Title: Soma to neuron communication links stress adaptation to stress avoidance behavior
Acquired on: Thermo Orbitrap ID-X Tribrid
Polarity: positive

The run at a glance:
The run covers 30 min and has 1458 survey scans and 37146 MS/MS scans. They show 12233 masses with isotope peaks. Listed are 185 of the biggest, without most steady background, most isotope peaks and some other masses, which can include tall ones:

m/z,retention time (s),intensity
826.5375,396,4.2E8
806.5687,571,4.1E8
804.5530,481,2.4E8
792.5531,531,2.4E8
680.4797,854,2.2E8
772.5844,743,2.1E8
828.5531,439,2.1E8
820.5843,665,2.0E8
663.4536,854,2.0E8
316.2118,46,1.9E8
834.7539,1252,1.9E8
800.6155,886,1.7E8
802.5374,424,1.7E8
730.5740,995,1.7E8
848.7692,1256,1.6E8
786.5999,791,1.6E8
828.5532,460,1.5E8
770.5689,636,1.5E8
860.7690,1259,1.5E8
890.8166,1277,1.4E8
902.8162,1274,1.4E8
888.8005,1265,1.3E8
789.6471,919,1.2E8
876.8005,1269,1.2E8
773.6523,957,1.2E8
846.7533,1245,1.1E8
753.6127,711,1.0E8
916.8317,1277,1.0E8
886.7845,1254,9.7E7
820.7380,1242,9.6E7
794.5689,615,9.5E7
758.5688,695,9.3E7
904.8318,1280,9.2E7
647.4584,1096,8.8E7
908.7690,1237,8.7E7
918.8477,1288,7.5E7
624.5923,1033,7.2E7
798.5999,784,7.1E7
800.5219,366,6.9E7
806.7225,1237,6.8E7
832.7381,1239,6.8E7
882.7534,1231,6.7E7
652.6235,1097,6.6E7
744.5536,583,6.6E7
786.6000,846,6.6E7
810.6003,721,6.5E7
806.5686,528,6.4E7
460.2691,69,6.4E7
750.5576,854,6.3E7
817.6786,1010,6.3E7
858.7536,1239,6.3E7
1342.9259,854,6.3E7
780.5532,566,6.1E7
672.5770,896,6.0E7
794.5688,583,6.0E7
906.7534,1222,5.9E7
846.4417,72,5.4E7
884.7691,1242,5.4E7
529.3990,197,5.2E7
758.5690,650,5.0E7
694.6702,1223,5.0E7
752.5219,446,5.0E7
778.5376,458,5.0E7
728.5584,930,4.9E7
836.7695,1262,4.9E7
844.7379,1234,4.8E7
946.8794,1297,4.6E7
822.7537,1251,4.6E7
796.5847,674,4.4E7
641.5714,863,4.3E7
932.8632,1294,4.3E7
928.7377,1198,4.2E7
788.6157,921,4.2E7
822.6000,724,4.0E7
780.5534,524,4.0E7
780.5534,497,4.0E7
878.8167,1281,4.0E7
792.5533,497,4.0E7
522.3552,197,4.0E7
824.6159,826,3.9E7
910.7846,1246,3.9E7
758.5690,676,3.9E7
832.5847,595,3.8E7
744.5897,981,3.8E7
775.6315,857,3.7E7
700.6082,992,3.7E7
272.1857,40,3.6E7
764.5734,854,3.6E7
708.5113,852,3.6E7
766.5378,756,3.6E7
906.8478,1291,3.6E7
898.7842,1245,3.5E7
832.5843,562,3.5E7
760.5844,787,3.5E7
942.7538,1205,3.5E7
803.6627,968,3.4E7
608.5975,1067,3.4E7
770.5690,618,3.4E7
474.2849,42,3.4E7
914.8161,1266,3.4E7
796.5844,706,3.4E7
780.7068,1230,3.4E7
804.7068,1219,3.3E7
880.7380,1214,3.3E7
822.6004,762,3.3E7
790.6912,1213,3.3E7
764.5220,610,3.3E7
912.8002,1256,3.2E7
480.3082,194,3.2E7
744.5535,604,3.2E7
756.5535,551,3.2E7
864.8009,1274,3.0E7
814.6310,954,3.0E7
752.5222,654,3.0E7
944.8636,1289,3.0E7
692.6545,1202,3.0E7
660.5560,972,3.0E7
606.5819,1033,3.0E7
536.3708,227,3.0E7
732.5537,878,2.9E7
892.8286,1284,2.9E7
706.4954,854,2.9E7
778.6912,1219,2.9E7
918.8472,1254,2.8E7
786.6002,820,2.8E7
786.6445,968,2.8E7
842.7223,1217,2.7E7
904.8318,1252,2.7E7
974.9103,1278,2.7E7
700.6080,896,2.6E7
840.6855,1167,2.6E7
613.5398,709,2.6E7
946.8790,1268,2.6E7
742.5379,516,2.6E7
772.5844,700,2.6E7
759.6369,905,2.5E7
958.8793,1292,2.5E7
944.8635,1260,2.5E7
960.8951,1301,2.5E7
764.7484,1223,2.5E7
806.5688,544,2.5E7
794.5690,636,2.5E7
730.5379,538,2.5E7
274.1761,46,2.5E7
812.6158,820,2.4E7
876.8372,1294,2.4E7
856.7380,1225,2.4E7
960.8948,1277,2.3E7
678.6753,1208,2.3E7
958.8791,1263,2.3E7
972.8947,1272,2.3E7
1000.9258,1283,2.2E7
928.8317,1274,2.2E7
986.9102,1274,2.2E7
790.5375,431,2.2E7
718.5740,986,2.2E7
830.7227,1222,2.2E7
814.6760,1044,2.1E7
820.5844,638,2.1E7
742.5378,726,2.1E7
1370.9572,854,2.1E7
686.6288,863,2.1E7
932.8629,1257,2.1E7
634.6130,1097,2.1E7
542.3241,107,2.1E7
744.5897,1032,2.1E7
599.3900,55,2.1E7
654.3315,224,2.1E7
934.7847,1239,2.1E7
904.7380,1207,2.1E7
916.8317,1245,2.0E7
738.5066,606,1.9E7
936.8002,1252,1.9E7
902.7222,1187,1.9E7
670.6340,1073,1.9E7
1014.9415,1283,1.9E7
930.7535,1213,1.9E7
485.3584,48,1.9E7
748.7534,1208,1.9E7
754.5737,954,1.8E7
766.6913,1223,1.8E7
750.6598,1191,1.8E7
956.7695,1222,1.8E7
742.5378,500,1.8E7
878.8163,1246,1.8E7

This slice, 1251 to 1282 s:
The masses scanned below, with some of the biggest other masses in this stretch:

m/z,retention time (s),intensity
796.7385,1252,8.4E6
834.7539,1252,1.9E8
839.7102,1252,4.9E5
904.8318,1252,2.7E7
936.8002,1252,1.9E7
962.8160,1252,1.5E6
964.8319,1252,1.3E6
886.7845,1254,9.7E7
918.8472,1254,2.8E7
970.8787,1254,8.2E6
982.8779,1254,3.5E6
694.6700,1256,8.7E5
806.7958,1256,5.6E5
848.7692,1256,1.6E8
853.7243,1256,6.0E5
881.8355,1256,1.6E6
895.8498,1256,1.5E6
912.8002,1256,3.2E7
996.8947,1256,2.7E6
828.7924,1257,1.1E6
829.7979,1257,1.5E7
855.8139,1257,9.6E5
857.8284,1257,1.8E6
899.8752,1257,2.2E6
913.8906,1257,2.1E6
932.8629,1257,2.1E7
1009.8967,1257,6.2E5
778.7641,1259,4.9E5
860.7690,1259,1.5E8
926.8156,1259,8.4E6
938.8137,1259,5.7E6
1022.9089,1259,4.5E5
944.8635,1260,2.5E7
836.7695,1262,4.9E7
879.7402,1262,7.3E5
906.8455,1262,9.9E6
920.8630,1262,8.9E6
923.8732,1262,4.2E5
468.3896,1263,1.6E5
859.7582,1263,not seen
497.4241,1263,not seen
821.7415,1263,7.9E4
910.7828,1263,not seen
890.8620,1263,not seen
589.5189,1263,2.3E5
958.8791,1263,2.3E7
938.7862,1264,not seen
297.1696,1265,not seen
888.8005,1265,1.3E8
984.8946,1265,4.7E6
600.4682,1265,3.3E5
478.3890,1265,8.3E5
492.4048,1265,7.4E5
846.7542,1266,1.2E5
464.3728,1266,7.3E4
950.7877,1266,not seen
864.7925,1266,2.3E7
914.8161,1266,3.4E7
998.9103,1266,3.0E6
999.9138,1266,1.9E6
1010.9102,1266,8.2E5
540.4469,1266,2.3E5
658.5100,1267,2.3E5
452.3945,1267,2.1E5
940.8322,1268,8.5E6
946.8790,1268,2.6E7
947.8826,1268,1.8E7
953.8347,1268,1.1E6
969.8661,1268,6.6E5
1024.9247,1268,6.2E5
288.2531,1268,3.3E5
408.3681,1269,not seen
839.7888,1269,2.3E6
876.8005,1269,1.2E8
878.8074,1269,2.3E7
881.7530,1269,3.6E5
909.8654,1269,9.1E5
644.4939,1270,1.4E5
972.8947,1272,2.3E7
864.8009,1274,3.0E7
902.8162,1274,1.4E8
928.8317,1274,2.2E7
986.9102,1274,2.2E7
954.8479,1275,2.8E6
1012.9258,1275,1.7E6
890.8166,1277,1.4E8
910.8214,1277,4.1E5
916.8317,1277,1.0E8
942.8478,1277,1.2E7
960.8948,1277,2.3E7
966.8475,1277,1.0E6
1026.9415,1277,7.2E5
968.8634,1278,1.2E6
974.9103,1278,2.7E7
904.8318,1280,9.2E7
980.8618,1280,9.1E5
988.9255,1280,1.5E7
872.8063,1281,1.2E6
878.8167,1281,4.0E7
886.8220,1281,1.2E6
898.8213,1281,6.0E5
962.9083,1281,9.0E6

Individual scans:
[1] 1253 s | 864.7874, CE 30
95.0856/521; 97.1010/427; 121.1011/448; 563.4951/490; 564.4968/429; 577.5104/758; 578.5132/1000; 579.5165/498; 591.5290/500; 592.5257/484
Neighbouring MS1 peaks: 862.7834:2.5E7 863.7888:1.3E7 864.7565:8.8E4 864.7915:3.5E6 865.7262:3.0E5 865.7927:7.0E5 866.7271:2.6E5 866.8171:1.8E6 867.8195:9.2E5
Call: Small ions: 121.1011 C9H13+, 97.1010 C7H13+, 95.0856 C7H11+.

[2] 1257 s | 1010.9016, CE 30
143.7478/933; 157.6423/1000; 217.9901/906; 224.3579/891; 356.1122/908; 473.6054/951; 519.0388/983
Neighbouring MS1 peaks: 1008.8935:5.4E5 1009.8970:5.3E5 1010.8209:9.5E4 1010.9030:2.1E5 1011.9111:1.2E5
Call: Tentative composition C65H118NO6+. The selected precursor is its M+2 isotope peak.

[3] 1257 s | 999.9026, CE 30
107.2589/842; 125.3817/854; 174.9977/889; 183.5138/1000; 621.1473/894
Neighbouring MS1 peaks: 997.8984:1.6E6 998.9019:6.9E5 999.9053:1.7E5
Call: Tentative composition C63H119N2O6+. This ion alone may not settle the call. Some main peaks are unassigned, so the spectrum may be mixed.

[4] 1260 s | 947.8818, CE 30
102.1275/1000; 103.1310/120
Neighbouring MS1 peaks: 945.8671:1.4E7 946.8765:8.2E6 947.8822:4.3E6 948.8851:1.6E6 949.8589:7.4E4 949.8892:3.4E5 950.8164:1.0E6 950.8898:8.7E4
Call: Tentative composition C60H116NO6+. The selected precursor is its M+1 isotope peak. Estimated probability 0.70.

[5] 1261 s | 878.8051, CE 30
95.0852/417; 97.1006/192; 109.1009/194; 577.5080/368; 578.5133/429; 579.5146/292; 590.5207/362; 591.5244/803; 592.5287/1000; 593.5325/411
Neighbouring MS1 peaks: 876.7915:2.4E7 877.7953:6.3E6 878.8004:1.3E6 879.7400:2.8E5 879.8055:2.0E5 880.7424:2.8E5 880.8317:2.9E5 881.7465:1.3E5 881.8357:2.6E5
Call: Tentative composition C55H106NO6+. The selected precursor is its M+2 isotope peak.

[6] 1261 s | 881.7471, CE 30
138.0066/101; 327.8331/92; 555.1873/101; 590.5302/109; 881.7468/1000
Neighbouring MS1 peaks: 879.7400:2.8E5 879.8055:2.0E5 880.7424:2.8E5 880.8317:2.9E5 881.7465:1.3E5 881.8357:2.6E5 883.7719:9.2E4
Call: Tentative composition C55H100NaO6+. The selected precursor is its M+2 isotope peak. The spectrum may be mixed.

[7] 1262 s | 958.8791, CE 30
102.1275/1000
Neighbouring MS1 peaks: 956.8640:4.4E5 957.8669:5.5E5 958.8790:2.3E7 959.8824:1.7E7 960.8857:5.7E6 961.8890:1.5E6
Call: Tentative composition C61H116NO6+. Estimated probability 0.67.

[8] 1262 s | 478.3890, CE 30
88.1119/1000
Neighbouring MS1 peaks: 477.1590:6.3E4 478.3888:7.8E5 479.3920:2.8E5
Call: Tentative composition C29H52NO4+. Estimated probability 0.65.
Annotated peaks: 88.1119 C5H14N+

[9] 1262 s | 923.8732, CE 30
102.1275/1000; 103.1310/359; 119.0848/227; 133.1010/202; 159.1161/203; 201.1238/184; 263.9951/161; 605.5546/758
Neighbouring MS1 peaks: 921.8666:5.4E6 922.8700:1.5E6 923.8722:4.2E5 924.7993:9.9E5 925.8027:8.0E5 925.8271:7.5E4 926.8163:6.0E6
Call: Ion formula C57H115N2O6+; adduct and structure open. This ion alone may not settle the call. Estimated probability 0.92.
Annotated peaks: 102.1275 C6H16N+; 119.0848 C9H11+; 133.1010 C10H13+; 159.1161 C12H15+; 201.1238 C9H17N2O3+

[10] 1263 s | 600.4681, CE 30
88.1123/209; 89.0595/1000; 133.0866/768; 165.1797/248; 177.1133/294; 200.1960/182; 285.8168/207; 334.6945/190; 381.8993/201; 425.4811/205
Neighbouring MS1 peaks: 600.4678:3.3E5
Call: Ion formula C30H66NO10+; adduct and structure open. Estimated probability 0.98. Class: Organooxygen compounds. A better scan would help confirm this.
Annotated peaks: 89.0595 C4H9O2+; 133.0866 C6H13O3+

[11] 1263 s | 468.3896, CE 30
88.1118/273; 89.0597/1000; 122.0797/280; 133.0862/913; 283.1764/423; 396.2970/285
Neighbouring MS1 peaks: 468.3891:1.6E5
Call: Tentative composition C24H54NO7+. Estimated probability 0.77. Class: Organooxygen compounds.

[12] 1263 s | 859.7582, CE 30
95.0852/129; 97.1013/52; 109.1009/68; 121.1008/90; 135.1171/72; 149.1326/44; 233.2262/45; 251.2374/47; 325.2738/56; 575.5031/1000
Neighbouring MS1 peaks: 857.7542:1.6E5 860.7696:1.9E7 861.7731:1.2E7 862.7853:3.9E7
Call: Tentative composition C54H100NO6+.

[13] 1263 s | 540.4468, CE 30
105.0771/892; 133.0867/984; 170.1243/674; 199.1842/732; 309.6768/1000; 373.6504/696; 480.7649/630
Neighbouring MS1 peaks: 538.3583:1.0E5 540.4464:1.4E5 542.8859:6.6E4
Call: Tentative composition C28H62NO8+. A better scan would help confirm this. Some main peaks are unassigned, so the spectrum may be mixed.

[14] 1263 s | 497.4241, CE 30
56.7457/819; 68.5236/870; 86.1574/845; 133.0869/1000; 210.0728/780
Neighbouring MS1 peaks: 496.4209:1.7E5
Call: Tentative composition C26H58NO7+. The selected precursor is its M+1 isotope peak.

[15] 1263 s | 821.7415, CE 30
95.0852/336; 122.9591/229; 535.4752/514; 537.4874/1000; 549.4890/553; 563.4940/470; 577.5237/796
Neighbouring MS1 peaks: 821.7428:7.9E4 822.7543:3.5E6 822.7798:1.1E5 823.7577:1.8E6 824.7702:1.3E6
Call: Tentative composition C51H98NO6+. The selected precursor is its M+1 isotope peak.

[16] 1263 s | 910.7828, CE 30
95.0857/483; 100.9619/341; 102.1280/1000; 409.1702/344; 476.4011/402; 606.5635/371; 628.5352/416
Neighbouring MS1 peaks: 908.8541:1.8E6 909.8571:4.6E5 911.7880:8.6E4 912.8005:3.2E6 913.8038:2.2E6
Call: Tentative composition C58H104NO6+. A better scan would help confirm this. Estimated probability 0.63.
Annotated peaks: 95.0857 C7H11+; 476.4011 C34H52O+•

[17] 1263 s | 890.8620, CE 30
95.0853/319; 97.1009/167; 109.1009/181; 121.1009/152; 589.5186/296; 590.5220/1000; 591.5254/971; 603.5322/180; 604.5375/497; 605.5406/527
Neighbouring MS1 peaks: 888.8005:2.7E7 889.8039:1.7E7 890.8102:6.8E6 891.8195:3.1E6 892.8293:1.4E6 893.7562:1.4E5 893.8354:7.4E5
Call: Small ions: 121.1009 C9H13+, 109.1009 C8H13+, 97.1009 C7H13+, 95.0853 C7H11+.

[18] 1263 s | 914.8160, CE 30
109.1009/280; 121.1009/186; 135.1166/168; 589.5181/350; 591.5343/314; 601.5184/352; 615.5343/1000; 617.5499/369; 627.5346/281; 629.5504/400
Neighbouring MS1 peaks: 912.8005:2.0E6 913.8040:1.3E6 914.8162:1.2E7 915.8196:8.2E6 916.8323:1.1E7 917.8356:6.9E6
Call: triacylglycerol; TG 55:4; C58H104O6; [M+NH4]+.
Annotated peaks: 109.1009 C8H13+; 121.1009 C9H13+; 135.1166 C10H15+; 589.5181 C38H69O4+; 591.5343 C38H71O4+; 601.5184 C39H69O4+; 615.5343 C40H71O4+; 617.5499 C40H73O4+; 627.5346 C41H71O4+; 629.5504 C41H73O4+

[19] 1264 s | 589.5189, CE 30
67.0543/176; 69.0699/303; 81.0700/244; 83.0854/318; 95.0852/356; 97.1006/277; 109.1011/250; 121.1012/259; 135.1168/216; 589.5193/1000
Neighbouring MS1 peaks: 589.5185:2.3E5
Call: Ion formula C38H69O4+; adduct and structure open. Estimated probability 0.99. Class: Glycerolipids.
Annotated peaks: 67.0543 C5H7+; 69.0699 C5H9+; 81.0700 C6H9+; 83.0854 C6H11+; 95.0852 C7H11+; 97.1006 C7H13+; 109.1011 C8H13+; 121.1012 C9H13+; 135.1168 C10H15+; 589.5193 precursor

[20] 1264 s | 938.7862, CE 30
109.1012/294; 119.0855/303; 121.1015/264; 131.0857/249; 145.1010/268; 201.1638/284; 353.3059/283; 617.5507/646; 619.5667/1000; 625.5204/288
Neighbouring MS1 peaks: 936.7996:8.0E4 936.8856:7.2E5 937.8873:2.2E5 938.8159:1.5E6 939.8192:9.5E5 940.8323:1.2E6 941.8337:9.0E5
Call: Small ions: 145.1010 C11H13+, 131.0857 C10H11+, 119.0855 C9H11+, 109.1012 C8H13+.

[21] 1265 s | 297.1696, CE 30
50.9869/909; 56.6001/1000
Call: Tentative composition C16H25O5+. This ion alone may not settle the call. Some main peaks are unassigned, so the spectrum may be mixed.

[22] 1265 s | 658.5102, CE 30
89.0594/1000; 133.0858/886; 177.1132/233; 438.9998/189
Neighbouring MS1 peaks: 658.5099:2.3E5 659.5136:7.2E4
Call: C33H72NO11+; most likely C33H68O11 as [M+NH4]+. No structure assigned. Estimated probability 0.84. Class: Organooxygen compounds.
Annotated peaks: 89.0594 C4H9O2+; 133.0858 C6H13O3+
Possible structures for C33H68O11 [M+NH4]+ (probability): C13-Alcohol-10-ethoxylate, CCCCCCCCCCCCCOCCOCCOCCOCCOCCOCCOCCOCCOCCOCCO: 0.22; other: 0.78

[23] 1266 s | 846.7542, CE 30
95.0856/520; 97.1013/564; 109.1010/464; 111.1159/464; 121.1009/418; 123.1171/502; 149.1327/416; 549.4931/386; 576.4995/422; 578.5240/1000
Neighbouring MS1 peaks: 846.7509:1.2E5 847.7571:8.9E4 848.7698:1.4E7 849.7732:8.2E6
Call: Tentative composition C53H100NO6+.
Annotated peaks: 95.0856 C7H11+; 97.1013 C7H13+; 109.1010 C8H13+; 111.1159 C8H15+; 121.1009 C9H13+; 123.1171 C9H15+; 149.1327 C11H17+

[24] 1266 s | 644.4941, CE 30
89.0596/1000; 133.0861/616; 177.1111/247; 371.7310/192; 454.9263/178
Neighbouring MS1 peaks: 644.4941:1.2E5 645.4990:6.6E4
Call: Tentatively CCCCCCCCCCCCOCCOCCOCCOCCOCCOCCOCCOCCOCCOCCO or a related isomer (C32H66O11, [M+NH4]+). Estimated probability 0.52. Class: Organooxygen compounds.
Annotated peaks: 89.0596 C4H9O2+; 133.0861 C6H13O3+; 177.1111 C8H17O4+

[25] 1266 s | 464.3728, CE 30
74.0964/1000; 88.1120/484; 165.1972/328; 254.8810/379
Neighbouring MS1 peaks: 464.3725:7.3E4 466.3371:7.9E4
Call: Tentative composition C28H50NO4+. Estimated probability 0.75.
Annotated peaks: 74.0964 C4H12N+; 88.1120 C5H14N+

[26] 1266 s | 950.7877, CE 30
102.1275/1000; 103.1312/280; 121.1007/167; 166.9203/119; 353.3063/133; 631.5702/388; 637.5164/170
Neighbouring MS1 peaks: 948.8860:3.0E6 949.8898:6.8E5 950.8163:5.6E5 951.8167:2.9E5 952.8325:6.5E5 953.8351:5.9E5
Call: Small ions: 121.1007 C9H13+, 102.1275 C6H16N+.

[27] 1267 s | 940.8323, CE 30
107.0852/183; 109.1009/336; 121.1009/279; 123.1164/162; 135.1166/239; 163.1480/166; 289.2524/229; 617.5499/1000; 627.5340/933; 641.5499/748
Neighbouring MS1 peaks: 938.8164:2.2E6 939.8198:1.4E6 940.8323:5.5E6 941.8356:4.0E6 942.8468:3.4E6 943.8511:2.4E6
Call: Level 3: TG 57:5 | C60H106O6 | [M+NH4]+.
Annotated peaks: 107.0852 C8H11+; 109.1009 C8H13+; 121.1009 C9H13+; 123.1164 C9H15+; 135.1166 C10H15+; 163.1480 C12H19+; 289.2524 C20H33O+; 617.5499 C40H73O4+; 627.5340 C41H71O4+; 641.5499 C42H73O4+

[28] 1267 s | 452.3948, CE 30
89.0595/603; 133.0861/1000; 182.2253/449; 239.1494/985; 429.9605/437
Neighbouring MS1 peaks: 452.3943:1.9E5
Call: C24H54NO6+; most likely C24H50O6 as [M+NH4]+. No structure assigned. Estimated probability 0.71.
Annotated peaks: 239.1494 C10H23O6+
Possible structures for C24H50O6 [M+NH4]+ (probability): CCCCCCCCCCCCCCOCCOCCOCCOCCOCCO: 0.26; other: 0.74

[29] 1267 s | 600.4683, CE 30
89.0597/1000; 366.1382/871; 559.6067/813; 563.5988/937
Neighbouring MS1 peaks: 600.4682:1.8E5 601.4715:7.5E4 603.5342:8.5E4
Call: Tentatively Polidocanol, CCCCCCCCCCCCOCCOCCOCCOCCOCCOCCOCCOCCOCCO or a related isomer (C30H62O10, [M+NH4]+). Some main peaks are unassigned, so the spectrum may be mixed.

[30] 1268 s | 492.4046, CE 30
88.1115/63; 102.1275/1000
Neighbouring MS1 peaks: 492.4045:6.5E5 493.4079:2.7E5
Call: Tentative composition C30H54NO4+. Estimated probability 0.83.
Annotated peaks: 88.1115 C5H14N+; 102.1275 C6H16N+

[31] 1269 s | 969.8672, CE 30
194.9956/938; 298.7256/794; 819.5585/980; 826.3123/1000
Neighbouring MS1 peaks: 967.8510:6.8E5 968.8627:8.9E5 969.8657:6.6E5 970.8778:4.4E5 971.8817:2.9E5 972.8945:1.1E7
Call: Tentative composition C62H114NO6+. The selected precursor is its M+1 isotope peak.

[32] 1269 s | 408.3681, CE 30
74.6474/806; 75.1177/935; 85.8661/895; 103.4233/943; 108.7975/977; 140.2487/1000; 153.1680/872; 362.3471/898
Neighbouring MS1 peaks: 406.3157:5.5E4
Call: Tentative composition C22H50NO5+. A better scan would help confirm this. Some main peaks are unassigned, so the spectrum may be mixed.

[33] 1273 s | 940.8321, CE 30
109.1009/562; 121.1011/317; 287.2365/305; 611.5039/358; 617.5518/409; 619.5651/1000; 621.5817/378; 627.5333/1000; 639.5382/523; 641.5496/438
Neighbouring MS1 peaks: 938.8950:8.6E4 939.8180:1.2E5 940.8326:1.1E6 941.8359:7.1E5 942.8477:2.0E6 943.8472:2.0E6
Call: Tentative composition C60H110NO6+.
Annotated peaks: 109.1009 C8H13+; 121.1011 C9H13+; 287.2365 C20H31O+; 611.5039 C40H67O4+; 619.5651 C40H75O4+; 621.5817 C40H77O4+; 627.5333 C41H71O4+; 641.5496 C42H73O4+

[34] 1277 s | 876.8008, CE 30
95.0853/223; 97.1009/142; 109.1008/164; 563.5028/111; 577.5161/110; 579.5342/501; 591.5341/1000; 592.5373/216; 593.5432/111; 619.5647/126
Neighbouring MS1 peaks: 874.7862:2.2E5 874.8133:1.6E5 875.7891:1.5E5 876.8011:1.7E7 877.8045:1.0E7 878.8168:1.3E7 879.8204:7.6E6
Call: Tentative composition C55H106NO6+.
Annotated peaks: 95.0853 C7H11+; 97.1009 C7H13+; 109.1008 C8H13+; 563.5028 C36H67O4+; 579.5342 C37H71O4+; 591.5341 C38H71O4+; 619.5647 C40H75O4+

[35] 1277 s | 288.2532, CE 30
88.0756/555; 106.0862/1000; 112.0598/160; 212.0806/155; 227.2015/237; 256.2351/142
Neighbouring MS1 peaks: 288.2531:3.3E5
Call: [M+H]+ of C16H33NO3: Lauryl diethanolamide, CCCCCCCCCCCC(=O)N(CCO)CCO, or an isomer much like it. Estimated probability 0.97. Class: Fatty Acyls.
Annotated peaks: 88.0756 C4H10NO+; 106.0862 C4H12NO2+
Possible structures for C16H33NO3 [M+H]+ (probability): Lauryl diethanolamide, CCCCCCCCCCCC(=O)N(CCO)CCO: 0.16; other: 0.84

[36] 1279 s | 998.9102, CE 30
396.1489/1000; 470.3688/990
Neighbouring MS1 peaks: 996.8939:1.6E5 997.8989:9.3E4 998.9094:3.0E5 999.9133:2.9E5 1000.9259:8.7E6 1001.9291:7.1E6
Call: Tentative composition C64H120NO6+. A better scan would help confirm this.

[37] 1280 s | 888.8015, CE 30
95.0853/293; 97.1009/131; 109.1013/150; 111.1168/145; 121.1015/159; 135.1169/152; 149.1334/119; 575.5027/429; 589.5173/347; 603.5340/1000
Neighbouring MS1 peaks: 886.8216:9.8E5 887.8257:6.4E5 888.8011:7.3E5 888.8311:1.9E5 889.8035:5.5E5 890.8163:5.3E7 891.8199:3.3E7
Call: triacylglycerol; TG 53:3; C56H102O6; [M+NH4]+.
Annotated peaks: 95.0853 C7H11+; 97.1009 C7H13+; 109.1013 C8H13+; 111.1168 C8H15+; 121.1015 C9H13+; 135.1169 C10H15+; 575.5027 C37H67O4+; 589.5173 C38H69O4+; 603.5340 C39H71O4+

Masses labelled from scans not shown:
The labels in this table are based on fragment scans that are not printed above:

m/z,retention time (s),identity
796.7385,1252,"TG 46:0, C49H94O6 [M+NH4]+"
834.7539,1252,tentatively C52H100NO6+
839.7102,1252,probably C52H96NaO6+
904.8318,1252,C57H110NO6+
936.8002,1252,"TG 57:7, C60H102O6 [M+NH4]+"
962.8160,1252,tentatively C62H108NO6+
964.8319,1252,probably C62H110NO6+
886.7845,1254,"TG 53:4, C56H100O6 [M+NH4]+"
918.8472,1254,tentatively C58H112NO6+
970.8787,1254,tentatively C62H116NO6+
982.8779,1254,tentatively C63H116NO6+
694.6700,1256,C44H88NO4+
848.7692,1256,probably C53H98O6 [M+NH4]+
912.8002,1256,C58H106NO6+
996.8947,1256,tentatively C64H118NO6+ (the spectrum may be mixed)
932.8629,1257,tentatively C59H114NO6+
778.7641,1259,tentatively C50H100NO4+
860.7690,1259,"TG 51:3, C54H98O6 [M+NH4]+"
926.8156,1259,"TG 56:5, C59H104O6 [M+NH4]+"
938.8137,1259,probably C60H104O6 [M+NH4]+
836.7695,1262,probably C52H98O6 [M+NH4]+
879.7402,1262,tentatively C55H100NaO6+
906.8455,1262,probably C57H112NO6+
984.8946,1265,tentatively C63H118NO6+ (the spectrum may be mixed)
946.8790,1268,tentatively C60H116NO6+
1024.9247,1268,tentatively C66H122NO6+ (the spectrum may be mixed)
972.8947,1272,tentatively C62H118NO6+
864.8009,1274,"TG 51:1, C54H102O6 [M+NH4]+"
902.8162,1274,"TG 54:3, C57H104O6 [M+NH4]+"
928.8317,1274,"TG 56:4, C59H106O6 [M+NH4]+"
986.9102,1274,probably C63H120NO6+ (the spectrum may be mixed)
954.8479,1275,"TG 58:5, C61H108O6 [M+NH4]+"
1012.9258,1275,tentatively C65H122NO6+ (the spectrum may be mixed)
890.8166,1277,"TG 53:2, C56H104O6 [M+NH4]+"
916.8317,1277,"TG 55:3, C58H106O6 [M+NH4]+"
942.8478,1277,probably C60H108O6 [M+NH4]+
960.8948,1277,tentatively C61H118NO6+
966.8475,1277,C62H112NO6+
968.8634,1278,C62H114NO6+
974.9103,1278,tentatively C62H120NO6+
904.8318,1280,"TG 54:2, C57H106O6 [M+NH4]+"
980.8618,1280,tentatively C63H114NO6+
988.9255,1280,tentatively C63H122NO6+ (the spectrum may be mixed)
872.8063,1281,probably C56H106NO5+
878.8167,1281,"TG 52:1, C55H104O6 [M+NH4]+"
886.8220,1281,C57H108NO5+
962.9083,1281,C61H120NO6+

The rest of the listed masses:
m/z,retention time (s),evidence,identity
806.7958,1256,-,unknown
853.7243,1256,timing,probably [M+Na]+ of the molecule that gives 848.7692 (C53H98O6)
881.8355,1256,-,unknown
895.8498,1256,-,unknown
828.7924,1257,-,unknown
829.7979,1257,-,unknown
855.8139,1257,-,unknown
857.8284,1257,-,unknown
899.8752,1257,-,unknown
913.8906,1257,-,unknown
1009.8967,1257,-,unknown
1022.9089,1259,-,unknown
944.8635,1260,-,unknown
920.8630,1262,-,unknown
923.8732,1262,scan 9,probably C57H115N2O6+
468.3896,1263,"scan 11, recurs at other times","tentatively C24H54NO7+ (perhaps background, or a peak's tail)"
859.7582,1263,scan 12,"perhaps an isotope peak of C54H100NO6+ (not in the survey scan, so doubtful)"
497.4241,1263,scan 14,"perhaps an isotope peak of C26H58NO7+ (not in the survey scan, so doubtful)"
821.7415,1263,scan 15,perhaps an isotope peak of C51H98NO6+
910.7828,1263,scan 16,"tentatively C58H104NO6+ (not in the survey scan, so doubtful)"
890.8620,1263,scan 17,unknown
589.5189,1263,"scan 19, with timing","C38H69O4+, probably an in-source fragment of the molecule that gives 888.8005 (TG 53:3)"
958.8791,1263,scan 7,tentatively C61H116NO6+
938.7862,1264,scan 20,unknown
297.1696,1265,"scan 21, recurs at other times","tentatively C16H25O5+ (the spectrum may be mixed) (not in the survey scan, so doubtful) (perhaps background, or a peak's tail)"
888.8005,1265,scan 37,"TG 53:3, C56H102O6 [M+NH4]+"
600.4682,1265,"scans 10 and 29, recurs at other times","tentatively Polidocanol or an isomer, C30H62O10 [M+NH4]+ (the spectrum may be mixed), usually a lab contaminant (perhaps background, or a peak's tail)"
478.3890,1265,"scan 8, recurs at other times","tentatively C29H52NO4+ (perhaps background, or a peak's tail)"
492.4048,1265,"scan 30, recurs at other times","tentatively C30H54NO4+ (perhaps background, or a peak's tail)"
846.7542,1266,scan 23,tentatively C53H100NO6+
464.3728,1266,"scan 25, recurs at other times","tentatively C28H50NO4+ (perhaps background, or a peak's tail)"
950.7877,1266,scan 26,unknown
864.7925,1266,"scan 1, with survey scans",probably an isotope peak of 862.7851
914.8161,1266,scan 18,"TG 55:4, C58H104O6 [M+NH4]+"
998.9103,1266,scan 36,tentatively C64H120NO6+
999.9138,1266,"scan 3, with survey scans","probably an isotope peak of 998.9103, and not the ion that its scan alone suggests"
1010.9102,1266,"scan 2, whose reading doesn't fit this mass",unknown
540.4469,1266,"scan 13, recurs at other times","tentatively C28H62NO8+ (the spectrum may be mixed) (perhaps background, or a peak's tail)"
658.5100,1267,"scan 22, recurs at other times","probably C33H68O11 [M+NH4]+ (perhaps background, or a peak's tail)"
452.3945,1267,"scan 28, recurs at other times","probably C24H50O6 [M+NH4]+ (perhaps background, or a peak's tail)"
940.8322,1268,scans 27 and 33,"TG 57:5, C60H106O6 [M+NH4]+"
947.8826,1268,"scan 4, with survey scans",probably an isotope peak of 946.8790
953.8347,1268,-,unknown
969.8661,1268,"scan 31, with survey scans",probably an isotope peak of 968.8629
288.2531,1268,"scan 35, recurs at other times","Lauryl diethanolamide or an isomer, C16H33NO3 [M+H]+, usually a lab contaminant (perhaps background, or a peak's tail)"
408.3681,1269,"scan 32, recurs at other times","tentatively C22H50NO5+ (the spectrum may be mixed) (not in the survey scan, so doubtful) (perhaps background, or a peak's tail)"
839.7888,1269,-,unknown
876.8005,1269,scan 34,tentatively C55H106NO6+
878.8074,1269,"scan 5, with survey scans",probably an isotope peak of 876.8005
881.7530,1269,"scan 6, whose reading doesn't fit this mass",unknown
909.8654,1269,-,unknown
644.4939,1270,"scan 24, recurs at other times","tentatively CCCCCCCCCCCCOCCOCCOCCOCCOCCOCCOCCOCCOCCOCCO or an isomer, C32H66O11 [M+NH4]+, usually a lab contaminant (perhaps background, or a peak's tail)"
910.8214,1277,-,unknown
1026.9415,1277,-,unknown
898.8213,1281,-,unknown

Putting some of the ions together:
- At 1256 s, 2 masses probably come from one molecule, C53H98O6: 848.7692 [M+NH4]+ and 853.7243 [M+Na]+.
- At 1265 s, 2 masses probably come from one molecule, TG 53:3 (C56H102O6): 888.8005 [M+NH4]+ and 589.5189 fragment.